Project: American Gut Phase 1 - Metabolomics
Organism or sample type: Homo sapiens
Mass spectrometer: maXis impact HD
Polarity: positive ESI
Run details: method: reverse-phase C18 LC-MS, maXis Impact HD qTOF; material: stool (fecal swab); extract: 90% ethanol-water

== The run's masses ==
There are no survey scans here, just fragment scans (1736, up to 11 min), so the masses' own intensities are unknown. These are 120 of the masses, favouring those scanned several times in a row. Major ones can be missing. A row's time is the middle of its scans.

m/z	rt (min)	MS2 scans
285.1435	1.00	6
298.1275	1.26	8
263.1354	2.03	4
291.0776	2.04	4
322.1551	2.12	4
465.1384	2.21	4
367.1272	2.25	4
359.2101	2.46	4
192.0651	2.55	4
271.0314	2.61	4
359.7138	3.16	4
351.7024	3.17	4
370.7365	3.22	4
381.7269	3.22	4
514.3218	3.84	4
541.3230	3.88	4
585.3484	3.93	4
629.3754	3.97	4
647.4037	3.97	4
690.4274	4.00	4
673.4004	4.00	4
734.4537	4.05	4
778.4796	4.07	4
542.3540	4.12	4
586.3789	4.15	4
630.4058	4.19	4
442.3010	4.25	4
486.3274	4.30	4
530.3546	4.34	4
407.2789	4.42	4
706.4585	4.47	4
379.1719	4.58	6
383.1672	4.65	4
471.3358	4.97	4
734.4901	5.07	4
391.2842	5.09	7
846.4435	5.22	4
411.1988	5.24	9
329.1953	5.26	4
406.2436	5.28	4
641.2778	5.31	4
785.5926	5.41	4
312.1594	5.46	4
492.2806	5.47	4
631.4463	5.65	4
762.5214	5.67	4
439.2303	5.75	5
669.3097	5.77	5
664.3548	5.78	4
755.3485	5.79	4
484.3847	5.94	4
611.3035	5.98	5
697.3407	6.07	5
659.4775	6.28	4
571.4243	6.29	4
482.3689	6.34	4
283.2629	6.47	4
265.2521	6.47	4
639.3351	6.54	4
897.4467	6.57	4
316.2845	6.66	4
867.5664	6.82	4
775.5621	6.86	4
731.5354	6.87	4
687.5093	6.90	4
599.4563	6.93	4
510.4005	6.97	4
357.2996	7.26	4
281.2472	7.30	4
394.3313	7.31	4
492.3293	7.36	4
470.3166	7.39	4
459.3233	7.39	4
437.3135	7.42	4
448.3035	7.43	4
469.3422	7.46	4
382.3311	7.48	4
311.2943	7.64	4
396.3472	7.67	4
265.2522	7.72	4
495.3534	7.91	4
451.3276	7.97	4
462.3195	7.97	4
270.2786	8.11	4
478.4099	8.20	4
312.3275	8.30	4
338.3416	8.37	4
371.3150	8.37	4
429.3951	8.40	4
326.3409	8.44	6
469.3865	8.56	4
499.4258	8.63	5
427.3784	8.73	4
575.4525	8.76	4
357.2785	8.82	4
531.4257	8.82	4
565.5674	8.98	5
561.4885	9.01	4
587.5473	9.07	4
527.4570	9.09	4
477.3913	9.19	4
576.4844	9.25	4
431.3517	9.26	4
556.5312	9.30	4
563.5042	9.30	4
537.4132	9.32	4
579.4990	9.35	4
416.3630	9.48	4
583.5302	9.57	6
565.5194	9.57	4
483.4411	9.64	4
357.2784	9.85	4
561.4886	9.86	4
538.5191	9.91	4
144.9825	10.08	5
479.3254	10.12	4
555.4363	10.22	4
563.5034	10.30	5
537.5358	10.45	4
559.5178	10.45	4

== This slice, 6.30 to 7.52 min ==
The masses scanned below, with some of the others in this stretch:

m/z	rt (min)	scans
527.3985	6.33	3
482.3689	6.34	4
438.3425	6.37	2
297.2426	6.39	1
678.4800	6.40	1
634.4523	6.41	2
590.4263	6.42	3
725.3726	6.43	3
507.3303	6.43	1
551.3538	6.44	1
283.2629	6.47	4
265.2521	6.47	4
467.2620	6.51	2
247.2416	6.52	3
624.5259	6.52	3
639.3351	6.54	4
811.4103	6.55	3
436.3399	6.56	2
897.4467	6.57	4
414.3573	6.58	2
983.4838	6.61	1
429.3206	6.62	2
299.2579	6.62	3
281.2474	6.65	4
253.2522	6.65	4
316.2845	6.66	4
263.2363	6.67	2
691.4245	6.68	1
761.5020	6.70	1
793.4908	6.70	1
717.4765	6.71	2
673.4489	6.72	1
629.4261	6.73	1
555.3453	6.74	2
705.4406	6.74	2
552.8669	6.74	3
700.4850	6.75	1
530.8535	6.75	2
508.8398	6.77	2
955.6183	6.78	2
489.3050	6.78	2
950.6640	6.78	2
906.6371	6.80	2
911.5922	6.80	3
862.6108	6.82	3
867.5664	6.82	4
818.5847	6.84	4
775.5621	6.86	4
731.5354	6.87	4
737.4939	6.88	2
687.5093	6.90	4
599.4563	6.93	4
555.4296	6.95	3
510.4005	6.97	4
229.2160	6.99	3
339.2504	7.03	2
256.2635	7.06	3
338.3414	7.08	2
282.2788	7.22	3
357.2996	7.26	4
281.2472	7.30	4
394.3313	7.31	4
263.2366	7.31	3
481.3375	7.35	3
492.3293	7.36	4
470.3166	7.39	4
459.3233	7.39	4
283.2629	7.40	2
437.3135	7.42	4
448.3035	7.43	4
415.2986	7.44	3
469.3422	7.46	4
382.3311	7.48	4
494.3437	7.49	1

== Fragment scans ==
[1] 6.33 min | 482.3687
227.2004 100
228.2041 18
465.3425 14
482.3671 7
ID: Likely CCCCCCCCCCCC(=O)OCCOCCOCCOCCOCCOCCO or a close isomer (C24H48O8, [M+NH4]+). Confidence 0.77. Likely class: Fatty Acyls.
Peak formulas, by exact mass: 227.2004: C14H27O2+; 465.3425: C24H49O8+; 482.3671: precursor

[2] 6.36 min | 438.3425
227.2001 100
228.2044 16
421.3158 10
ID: Likely CCCCCCCCCCCC(=O)OCCOCCOCCOCCOCCO or a close isomer (C22H44O7, [M+NH4]+). Confidence 0.75.
Peak formulas, by exact mass: 227.2001: C14H27O2+; 421.3158: C22H45O7+

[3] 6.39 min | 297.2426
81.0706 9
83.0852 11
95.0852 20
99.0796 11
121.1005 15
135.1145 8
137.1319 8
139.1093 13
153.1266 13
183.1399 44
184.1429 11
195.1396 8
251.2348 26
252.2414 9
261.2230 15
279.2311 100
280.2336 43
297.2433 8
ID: Ion C18H33O3+, likely [M+H]+ of C18H32O3; structure open. Confidence 0.83.
Peak formulas, by exact mass: 81.0706: C6H9+; 83.0852: C6H11+; 95.0852: C7H11+; 99.0796: C6H11O+; 121.1005: C9H13+; 137.1319: C10H17+; 153.1266: C10H17O+; 279.2311: C18H31O2+; 297.2433: precursor

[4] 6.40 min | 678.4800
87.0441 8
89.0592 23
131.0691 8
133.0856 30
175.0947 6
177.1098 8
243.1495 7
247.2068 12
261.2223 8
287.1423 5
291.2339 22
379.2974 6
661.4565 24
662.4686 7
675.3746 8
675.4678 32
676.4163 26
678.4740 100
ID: Best ion formula, uncertain: C35H68NO11+. This scan alone may not settle the call.

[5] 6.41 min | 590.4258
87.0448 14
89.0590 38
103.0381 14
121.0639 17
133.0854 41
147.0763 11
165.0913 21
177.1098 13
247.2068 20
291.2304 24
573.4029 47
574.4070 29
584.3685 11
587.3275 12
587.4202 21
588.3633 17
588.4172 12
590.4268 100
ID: Ion formula C31H60NO9+; adduct and structure open. This scan alone may not settle the call.

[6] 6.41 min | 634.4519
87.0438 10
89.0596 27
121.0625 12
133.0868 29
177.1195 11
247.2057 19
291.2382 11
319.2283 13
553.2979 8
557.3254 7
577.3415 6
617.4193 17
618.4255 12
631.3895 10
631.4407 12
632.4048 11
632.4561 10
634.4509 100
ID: Ion formula C33H64NO10+; adduct and structure open.

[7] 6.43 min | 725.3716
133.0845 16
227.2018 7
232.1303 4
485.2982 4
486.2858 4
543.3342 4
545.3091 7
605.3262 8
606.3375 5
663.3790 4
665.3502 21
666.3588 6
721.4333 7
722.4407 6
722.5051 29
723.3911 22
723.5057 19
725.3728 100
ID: Best ion formula, uncertain: C35H58NaO14+. This scan alone may not settle the call.

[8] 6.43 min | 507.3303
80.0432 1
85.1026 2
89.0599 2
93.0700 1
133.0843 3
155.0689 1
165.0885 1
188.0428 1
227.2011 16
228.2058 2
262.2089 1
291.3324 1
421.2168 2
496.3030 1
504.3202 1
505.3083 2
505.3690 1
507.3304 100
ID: By mass alone: 93.0700 C7H9+, 89.0599 C4H9O2+.

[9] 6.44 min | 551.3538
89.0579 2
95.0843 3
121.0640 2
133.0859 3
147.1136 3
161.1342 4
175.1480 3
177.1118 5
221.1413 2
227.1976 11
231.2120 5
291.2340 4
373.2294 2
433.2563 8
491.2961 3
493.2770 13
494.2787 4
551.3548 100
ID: Best ion formula, uncertain: C29H52NaO8+. This ion alone may not settle the call.

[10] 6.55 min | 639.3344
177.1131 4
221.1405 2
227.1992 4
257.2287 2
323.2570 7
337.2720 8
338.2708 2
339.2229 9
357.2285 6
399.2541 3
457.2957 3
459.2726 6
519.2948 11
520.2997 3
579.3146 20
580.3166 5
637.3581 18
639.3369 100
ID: Best ion formula, uncertain: C31H52NaO12+. This scan alone may not settle the call.

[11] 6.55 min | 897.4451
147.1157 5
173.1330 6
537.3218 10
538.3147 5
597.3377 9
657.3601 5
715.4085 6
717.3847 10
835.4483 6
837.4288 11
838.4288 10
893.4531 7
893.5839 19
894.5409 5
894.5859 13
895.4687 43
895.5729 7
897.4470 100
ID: Best ion formula, uncertain: C43H70NaO18+. This scan alone may not settle the call.

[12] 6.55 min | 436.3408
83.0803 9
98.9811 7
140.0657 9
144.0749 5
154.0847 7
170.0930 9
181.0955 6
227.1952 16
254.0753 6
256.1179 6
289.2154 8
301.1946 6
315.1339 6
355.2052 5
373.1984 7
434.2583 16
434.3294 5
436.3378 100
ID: Best ion formula, uncertain: C24H47NNaO4+. This ion alone may not settle the call.

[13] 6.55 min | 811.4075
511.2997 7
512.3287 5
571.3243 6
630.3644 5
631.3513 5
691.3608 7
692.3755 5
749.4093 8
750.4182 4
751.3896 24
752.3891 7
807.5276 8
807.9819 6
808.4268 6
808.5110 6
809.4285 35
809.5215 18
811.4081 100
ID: Best ion formula, uncertain: C39H64NaO16+. This scan alone may not settle the call.

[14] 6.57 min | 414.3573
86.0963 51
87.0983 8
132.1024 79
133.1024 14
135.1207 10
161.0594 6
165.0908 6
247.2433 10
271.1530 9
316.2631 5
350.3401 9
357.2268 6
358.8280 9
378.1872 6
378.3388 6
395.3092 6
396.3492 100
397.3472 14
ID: Best ion formula, uncertain: C24H48NO4+. This ion alone may not settle the call.

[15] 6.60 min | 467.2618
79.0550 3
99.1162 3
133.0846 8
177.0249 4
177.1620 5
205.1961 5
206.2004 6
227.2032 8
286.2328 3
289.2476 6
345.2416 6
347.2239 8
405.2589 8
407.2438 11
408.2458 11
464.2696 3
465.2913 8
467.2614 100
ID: Best ion formula, uncertain: C25H39O8+. This scan alone may not settle the call.

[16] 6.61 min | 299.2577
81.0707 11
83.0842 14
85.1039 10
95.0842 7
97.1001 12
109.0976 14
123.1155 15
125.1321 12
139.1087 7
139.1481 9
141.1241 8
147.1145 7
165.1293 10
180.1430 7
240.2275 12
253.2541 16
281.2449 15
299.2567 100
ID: Ion formula C18H35O3+; adduct and structure open.

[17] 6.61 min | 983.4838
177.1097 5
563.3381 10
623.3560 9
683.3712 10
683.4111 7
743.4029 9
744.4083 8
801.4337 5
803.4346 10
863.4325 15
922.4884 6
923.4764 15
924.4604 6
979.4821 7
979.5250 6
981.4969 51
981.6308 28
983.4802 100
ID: Ion formula C47H76NaO20+; adduct and structure open. This scan alone may not settle the call.

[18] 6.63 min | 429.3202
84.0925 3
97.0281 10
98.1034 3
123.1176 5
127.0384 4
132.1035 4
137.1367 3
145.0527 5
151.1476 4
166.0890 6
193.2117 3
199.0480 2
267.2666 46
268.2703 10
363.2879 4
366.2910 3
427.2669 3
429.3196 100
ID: Formula candidates: C24H45O6+ 0.29. Losses from the precursor: C6H10O5 to 267.2666. By mass alone: 151.1476 C11H19+, 97.0281 C5H5O2+.

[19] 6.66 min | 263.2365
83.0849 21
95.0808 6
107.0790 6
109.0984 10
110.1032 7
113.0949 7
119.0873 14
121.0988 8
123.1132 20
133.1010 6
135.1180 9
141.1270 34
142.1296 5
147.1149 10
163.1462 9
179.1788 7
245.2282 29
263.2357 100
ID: Ion formula C18H31O+; adduct and structure open.

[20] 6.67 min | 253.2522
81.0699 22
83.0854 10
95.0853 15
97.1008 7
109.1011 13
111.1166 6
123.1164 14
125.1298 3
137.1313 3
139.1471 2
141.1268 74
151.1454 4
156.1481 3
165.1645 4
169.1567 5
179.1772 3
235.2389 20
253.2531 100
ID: Ion C17H33O+, likely [M+H]+ of C17H32O; structure open. Confidence 0.90.
Peak formulas, by exact mass: 81.0699: C6H9+; 83.0854: C6H11+; 95.0853: C7H11+; 97.1008: C7H13+; 109.1011: C8H13+; 111.1166: C8H15+; 123.1164: C9H15+; 137.1313: C10H17+; 141.1268: C9H17O+; 253.2531: precursor

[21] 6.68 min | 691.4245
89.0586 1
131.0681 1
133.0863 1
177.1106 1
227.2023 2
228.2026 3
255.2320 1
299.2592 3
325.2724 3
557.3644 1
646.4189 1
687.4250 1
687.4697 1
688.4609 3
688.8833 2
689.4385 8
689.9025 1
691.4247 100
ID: Best ion formula, uncertain: C33H64NaO13+. This ion alone may not settle the call.

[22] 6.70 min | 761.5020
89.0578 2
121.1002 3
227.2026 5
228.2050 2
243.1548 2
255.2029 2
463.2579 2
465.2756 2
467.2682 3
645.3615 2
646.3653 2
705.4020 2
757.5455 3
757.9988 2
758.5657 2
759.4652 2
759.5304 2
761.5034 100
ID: Best ion formula, uncertain: C40H73O13+. This scan alone may not settle the call.

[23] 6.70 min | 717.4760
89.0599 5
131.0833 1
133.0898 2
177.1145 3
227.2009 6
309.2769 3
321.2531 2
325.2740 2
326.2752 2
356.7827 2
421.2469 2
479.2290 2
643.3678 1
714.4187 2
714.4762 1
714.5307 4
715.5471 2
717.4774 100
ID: Best ion formula, uncertain: C38H69O12+. This scan alone may not settle the call.

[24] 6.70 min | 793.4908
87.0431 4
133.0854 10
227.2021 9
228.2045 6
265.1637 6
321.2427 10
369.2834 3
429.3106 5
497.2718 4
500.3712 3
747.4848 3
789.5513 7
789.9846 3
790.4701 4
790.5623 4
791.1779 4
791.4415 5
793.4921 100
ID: Ion formula C38H74NaO15+; adduct and structure open. This ion alone may not settle the call.

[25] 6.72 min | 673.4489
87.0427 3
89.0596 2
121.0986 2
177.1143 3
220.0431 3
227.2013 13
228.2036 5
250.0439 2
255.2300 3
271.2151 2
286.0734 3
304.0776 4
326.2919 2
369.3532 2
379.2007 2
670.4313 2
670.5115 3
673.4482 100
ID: Best ion formula, uncertain: C36H65O11+. This scan alone may not settle the call.

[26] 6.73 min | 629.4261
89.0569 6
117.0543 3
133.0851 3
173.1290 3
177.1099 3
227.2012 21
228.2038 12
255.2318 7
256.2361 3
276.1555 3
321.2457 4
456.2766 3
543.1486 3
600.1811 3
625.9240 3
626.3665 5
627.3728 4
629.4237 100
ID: Best ion formula, uncertain: C34H61O10+.

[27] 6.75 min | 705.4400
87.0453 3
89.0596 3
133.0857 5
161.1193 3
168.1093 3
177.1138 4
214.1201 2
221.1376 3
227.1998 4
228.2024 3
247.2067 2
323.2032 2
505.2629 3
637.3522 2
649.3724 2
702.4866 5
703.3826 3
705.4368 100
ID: Ion formula C34H66NaO13+; adduct and structure open. This scan alone may not settle the call.

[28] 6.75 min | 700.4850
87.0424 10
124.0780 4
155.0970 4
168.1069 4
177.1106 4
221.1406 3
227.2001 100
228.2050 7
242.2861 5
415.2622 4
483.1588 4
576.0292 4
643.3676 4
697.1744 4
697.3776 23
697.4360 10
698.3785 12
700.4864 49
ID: [M+NH4]+ of C34H66O13; a weak lead is CCCCCCCCCCCC(=O)OCCOCCOCCOCCOCCOCCOCCOCCOCCOCCOC(C)=O or something close to it. This scan alone may not settle the call. Confidence 0.69.
Peak formulas, by exact mass: 227.2001: C14H27O2+; 700.4864: precursor

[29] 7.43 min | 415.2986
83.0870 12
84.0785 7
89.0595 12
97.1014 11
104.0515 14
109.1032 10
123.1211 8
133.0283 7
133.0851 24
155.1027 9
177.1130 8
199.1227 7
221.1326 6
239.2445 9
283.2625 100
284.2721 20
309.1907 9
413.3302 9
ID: By mass alone: 97.1014 C7H13+, 89.0595 C4H9O2+.

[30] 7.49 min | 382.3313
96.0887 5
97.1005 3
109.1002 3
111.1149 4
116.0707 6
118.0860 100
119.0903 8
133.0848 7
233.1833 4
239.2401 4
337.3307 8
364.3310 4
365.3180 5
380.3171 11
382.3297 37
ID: Tentatively the lipid FA 18:1 amide of norvaline (C23H43NO3, [M+H]+). This scan alone may not settle the call. Confidence 0.57.
Peak formulas, by exact mass: 116.0707: C5H10NO2+; 118.0860: C5H12NO2+; 382.3297: precursor

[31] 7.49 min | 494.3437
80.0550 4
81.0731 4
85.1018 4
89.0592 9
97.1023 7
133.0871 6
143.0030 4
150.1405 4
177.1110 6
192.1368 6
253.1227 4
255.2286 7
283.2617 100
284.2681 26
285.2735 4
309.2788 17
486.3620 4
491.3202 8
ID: Best ion formula, uncertain: C26H49NNaO6+. This scan alone may not settle the call. Confidence 0.80.
Peak formulas, by exact mass: 85.1018: C6H13+; 283.2617: C18H35O2+; 309.2788: C20H37O2+

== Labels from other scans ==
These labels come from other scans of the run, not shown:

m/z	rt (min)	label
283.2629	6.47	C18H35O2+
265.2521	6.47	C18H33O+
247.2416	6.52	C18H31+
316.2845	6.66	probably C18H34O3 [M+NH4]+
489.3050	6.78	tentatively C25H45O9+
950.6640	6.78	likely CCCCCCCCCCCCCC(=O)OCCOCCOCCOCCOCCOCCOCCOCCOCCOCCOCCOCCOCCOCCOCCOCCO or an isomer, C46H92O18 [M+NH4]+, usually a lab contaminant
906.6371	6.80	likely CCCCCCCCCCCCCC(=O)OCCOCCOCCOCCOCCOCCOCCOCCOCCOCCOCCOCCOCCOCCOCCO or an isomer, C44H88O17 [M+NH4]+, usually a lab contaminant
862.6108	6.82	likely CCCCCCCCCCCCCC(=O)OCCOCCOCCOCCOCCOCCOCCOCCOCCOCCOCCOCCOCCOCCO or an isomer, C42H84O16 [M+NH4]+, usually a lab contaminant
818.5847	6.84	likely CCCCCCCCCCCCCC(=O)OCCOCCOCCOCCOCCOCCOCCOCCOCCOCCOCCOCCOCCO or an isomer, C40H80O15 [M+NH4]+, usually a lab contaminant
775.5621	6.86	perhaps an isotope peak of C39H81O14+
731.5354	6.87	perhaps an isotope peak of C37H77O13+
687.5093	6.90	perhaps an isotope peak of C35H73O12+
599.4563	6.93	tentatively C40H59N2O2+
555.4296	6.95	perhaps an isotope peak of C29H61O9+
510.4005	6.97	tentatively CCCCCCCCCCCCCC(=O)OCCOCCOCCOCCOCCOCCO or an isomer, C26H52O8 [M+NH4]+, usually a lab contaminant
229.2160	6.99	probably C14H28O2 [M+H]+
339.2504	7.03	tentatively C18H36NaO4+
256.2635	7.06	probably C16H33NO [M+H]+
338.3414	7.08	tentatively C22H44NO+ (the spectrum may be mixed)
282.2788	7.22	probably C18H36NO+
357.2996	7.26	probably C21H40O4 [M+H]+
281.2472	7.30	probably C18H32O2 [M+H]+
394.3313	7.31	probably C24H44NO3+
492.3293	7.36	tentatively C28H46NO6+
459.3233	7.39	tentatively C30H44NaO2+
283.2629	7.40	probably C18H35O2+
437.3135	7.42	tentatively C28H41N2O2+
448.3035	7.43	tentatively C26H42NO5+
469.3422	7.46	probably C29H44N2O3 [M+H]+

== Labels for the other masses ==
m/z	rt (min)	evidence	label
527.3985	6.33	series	probably an ethoxylated polymer, in a series with steps of C2H4O
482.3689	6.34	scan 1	likely CCCCCCCCCCCC(=O)OCCOCCOCCOCCOCCOCCO or an isomer, C24H48O8 [M+NH4]+, usually a lab contaminant
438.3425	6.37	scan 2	likely CCCCCCCCCCCC(=O)OCCOCCOCCOCCOCCO or an isomer, C22H44O7 [M+NH4]+, usually a lab contaminant
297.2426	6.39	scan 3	probably C18H32O3 [M+H]+
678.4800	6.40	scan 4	tentatively C35H68NO11+
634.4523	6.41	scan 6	probably C33H64NO10+
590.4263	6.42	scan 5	probably C31H60NO9+
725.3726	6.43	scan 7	tentatively C35H58NaO14+
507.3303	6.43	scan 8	unlabelled
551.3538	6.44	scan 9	tentatively C29H52NaO8+
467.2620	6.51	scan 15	tentatively C25H39O8+
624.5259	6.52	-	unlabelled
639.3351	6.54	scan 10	tentatively C31H52NaO12+
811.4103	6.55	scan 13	tentatively C39H64NaO16+
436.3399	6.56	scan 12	tentatively C24H47NNaO4+
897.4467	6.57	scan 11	tentatively C43H70NaO18+
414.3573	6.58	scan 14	tentatively C24H48NO4+
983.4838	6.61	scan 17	probably C47H76NaO20+
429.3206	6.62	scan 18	unlabelled
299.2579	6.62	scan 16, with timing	probably [M+H]+ of the molecule that gives 316.2845 (C18H34O3)
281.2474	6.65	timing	probably [M+H-H2O]+ of the molecule that gives 316.2845 (C18H34O3)
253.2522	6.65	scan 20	probably C17H32O [M+H]+
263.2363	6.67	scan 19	probably C18H31O+
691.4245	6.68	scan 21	tentatively C33H64NaO13+
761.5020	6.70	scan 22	tentatively C40H73O13+
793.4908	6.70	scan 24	probably C38H74NaO15+
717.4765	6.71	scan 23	tentatively C38H69O12+
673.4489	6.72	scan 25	tentatively C36H65O11+
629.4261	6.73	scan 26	tentatively C34H61O10+
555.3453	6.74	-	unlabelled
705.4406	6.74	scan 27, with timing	probably [M+Na]+ of the molecule that gives 700.4850 (C34H66O13), usually a lab contaminant
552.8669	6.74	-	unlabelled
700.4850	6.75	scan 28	tentatively CCCCCCCCCCCC(=O)OCCOCCOCCOCCOCCOCCOCCOCCOCCOCCOC(C)=O or an isomer, C34H66O13 [M+NH4]+, usually a lab contaminant
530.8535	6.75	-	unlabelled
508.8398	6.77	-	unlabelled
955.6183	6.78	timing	probably [M+Na]+ of the molecule that gives 950.6640 (C46H92O18), usually a lab contaminant
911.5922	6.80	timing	probably [M+Na]+ of the molecule that gives 906.6371 (C44H88O17), usually a lab contaminant
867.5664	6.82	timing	probably [M+Na]+ of the molecule that gives 862.6108 (C42H84O16), usually a lab contaminant
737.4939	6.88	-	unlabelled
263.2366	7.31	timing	probably [M+H-H2O]+ of the molecule that gives 281.2472 (C18H32O2)
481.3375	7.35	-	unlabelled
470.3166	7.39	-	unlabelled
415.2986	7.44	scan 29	unlabelled
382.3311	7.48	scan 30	tentatively FA 18:1 amide of norvaline, C23H43NO3 [M+H]+
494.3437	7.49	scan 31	tentatively C26H49NNaO6+

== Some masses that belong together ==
- At 6.66 min, 3 masses probably come from one molecule, C18H34O3: 316.2845 [M+NH4]+, 299.2579 [M+H]+ and 281.2474 [M+H-H2O]+.
- At 6.75 min, 2 masses probably come from one molecule, tentatively CCCCCCCCCCCC(=O)OCCOCCOCCOCCOCCOCCOCCOCCOCCOCCOC(C)=O or an isomer (C34H66O13), usually a lab contaminant: 700.4850 [M+NH4]+ and 705.4406 [M+Na]+.
- At 6.78 min, 2 masses probably come from one molecule, likely CCCCCCCCCCCCCC(=O)OCCOCCOCCOCCOCCOCCOCCOCCOCCOCCOCCOCCOCCOCCOCCOCCO or an isomer (C46H92O18), usually a lab contaminant: 950.6640 [M+NH4]+ and 955.6183 [M+Na]+.
- At 6.80 min, 2 masses probably come from one molecule, likely CCCCCCCCCCCCCC(=O)OCCOCCOCCOCCOCCOCCOCCOCCOCCOCCOCCOCCOCCOCCOCCO or an isomer (C44H88O17), usually a lab contaminant: 906.6371 [M+NH4]+ and 911.5922 [M+Na]+.
- At 6.82 min, 2 masses probably come from one molecule, likely CCCCCCCCCCCCCC(=O)OCCOCCOCCOCCOCCOCCOCCOCCOCCOCCOCCOCCOCCOCCO or an isomer (C42H84O16), usually a lab contaminant: 862.6108 [M+NH4]+ and 867.5664 [M+Na]+.
- At 7.30 min, 2 masses probably come from one molecule, C18H32O2: 281.2472 [M+H]+ and 263.2366 [M+H-H2O]+.